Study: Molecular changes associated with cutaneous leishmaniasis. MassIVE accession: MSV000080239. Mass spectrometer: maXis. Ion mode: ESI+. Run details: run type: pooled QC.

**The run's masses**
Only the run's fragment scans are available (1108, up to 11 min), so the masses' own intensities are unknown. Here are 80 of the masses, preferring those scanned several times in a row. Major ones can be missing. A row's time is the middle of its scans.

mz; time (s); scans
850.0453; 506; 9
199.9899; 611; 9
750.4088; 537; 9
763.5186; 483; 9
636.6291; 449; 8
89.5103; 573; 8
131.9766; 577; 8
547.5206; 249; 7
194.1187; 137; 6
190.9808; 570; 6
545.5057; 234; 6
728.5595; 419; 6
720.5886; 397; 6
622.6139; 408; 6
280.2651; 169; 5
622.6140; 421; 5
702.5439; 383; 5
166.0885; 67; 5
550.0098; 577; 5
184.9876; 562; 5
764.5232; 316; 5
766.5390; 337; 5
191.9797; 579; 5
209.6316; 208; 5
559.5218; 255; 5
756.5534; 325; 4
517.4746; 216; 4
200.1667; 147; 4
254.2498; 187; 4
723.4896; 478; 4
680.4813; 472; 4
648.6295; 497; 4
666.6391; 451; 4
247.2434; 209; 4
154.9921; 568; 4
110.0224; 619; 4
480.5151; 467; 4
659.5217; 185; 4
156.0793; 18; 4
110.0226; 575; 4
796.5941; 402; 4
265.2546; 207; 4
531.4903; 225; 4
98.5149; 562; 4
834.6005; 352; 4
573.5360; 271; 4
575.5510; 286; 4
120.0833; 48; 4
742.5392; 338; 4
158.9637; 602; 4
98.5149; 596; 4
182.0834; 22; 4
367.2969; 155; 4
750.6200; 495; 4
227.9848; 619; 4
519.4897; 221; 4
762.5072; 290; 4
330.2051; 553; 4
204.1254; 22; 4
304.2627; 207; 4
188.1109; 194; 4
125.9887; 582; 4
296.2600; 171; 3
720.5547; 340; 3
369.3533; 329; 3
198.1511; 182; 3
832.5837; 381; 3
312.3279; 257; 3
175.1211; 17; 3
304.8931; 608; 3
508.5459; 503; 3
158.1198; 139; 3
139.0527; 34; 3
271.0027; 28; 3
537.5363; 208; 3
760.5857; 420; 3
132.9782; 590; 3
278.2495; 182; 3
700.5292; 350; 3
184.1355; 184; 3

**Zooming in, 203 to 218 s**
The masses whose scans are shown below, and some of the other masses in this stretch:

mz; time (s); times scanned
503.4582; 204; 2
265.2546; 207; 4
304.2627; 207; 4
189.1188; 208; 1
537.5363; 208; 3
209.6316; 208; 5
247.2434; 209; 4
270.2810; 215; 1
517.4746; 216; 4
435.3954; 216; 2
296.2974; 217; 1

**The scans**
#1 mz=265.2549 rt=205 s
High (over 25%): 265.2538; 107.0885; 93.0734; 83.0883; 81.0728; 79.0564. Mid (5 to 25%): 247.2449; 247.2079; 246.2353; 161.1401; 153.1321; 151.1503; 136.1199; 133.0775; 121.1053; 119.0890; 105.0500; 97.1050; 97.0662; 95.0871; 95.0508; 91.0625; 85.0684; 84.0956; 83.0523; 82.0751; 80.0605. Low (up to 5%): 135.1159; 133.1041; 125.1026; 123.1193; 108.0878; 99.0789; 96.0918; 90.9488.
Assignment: The ion is C18H33O+. Much of the strong signal is not assigned to this ion.

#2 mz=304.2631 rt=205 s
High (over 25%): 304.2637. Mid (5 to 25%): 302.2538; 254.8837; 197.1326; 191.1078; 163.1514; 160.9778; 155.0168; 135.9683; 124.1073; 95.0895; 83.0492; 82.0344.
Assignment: Tentative composition C20H34NO+. A better scan would help confirm this.

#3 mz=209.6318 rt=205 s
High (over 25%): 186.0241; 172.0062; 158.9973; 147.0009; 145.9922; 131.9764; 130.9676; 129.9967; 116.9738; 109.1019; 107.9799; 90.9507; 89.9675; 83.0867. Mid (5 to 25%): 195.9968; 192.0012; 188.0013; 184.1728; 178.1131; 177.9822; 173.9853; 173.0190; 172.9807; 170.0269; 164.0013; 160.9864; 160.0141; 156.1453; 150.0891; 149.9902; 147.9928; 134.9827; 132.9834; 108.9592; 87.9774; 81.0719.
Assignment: No formula scored well. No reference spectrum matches.

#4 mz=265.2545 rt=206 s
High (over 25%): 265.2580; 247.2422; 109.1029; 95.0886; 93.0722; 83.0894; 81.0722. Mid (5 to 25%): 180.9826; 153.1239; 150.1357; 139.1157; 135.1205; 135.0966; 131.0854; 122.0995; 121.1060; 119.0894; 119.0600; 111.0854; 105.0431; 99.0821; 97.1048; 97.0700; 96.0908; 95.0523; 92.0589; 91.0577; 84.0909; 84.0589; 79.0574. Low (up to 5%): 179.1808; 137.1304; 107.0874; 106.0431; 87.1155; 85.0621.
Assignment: No formula scored well. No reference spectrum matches.

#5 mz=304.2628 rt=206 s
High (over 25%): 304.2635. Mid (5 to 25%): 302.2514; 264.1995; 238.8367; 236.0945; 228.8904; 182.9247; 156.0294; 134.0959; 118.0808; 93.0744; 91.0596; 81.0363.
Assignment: Tentative composition C20H34NO+. A better scan would help confirm this.

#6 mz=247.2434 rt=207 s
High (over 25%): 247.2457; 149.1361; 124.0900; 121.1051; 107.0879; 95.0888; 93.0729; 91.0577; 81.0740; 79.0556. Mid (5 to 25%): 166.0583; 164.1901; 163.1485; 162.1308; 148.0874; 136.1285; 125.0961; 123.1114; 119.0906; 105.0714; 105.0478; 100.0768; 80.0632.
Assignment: No formula scored well. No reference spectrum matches.

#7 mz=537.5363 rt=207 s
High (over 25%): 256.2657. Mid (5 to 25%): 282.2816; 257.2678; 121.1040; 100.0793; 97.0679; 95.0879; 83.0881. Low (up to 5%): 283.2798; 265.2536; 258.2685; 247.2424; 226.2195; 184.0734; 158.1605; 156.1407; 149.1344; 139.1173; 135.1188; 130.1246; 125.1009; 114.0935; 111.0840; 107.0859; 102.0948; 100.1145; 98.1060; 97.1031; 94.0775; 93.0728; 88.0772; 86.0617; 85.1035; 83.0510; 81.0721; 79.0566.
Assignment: Tentative formulas, best first: C34H69N2O2+, score 0.23. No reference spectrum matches.

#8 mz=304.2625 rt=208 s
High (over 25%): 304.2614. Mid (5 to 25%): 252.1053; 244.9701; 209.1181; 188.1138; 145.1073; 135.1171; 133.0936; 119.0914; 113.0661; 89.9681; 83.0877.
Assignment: Tentative composition C20H34NO+. A better scan would help confirm this.

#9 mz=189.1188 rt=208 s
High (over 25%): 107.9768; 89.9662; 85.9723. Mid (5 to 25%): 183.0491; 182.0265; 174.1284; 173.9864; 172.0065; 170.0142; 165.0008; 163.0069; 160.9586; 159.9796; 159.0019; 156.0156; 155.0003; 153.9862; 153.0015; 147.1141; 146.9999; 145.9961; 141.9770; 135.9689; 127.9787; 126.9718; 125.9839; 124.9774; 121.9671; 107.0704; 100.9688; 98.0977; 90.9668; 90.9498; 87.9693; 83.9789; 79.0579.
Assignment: No formula scored well. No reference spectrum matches.

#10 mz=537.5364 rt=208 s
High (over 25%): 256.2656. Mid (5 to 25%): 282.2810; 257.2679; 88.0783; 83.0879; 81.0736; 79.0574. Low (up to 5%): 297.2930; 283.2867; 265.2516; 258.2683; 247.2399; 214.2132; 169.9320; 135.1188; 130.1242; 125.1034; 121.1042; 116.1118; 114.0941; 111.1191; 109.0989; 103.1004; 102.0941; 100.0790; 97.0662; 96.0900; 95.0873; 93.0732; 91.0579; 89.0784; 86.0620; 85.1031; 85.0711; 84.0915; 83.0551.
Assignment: Tentative formulas, best first: C34H69N2O2+, score 0.23. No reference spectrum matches.

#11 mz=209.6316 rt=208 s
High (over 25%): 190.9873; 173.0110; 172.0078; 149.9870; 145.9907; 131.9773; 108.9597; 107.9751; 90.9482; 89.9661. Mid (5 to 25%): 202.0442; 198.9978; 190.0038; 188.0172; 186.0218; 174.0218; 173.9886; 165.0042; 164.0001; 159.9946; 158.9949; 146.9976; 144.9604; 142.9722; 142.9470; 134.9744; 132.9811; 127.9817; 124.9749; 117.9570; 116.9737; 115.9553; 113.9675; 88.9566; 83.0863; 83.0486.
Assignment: No formula scored well. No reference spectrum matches.

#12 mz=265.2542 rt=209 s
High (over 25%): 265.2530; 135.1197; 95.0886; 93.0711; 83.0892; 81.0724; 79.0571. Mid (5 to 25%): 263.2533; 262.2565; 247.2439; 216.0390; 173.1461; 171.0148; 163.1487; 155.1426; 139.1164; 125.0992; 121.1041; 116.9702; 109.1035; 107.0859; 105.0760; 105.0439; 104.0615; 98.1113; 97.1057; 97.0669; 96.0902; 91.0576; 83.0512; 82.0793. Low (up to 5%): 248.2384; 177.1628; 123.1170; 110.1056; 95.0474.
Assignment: The ion is C18H33O+. Much of the strong signal is not assigned to this ion.

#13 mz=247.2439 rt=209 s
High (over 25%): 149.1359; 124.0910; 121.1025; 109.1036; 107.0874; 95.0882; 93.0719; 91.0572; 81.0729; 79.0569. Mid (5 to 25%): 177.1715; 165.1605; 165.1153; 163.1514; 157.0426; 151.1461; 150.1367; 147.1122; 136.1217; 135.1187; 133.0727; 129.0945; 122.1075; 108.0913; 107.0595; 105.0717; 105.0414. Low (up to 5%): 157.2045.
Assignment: No formula scored well. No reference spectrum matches.

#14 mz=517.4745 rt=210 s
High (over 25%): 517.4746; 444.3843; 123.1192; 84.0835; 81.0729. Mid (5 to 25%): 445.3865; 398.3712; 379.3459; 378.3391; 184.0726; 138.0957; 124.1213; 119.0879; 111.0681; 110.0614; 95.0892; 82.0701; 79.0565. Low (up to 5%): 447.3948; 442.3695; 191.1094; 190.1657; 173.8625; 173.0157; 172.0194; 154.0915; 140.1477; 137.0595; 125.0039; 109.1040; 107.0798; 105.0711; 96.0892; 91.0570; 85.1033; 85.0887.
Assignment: Tentative composition C33H61N2O2+. Much of the strong signal is not assigned to this ion.

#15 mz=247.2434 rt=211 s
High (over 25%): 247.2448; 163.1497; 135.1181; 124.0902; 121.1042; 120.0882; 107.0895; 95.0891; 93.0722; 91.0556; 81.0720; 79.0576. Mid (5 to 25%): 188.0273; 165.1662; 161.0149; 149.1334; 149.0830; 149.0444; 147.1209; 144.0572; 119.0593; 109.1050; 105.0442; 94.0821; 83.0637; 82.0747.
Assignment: The ion is C18H31+. A better scan would help confirm this. Much of the strong signal is not assigned to this ion.

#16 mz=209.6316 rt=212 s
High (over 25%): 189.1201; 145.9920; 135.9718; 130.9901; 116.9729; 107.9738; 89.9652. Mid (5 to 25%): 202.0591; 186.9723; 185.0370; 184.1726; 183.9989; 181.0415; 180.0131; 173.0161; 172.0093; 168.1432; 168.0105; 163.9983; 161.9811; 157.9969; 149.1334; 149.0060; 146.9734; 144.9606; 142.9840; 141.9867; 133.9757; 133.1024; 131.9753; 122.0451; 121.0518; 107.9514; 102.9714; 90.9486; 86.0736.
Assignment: No formula scored well. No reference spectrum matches.

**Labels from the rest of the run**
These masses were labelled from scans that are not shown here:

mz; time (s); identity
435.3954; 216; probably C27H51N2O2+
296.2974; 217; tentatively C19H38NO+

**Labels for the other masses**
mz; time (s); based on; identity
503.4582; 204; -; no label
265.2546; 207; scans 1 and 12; probably C18H33O+ (the spectrum may be mixed)
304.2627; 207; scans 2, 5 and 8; tentatively C20H34NO+
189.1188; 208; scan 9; no label
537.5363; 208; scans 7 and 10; no label
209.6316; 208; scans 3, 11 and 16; no label
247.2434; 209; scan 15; probably C18H31+ (the spectrum may be mixed)
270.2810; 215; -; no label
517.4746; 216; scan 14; tentatively C33H61N2O2+ (the spectrum may be mixed)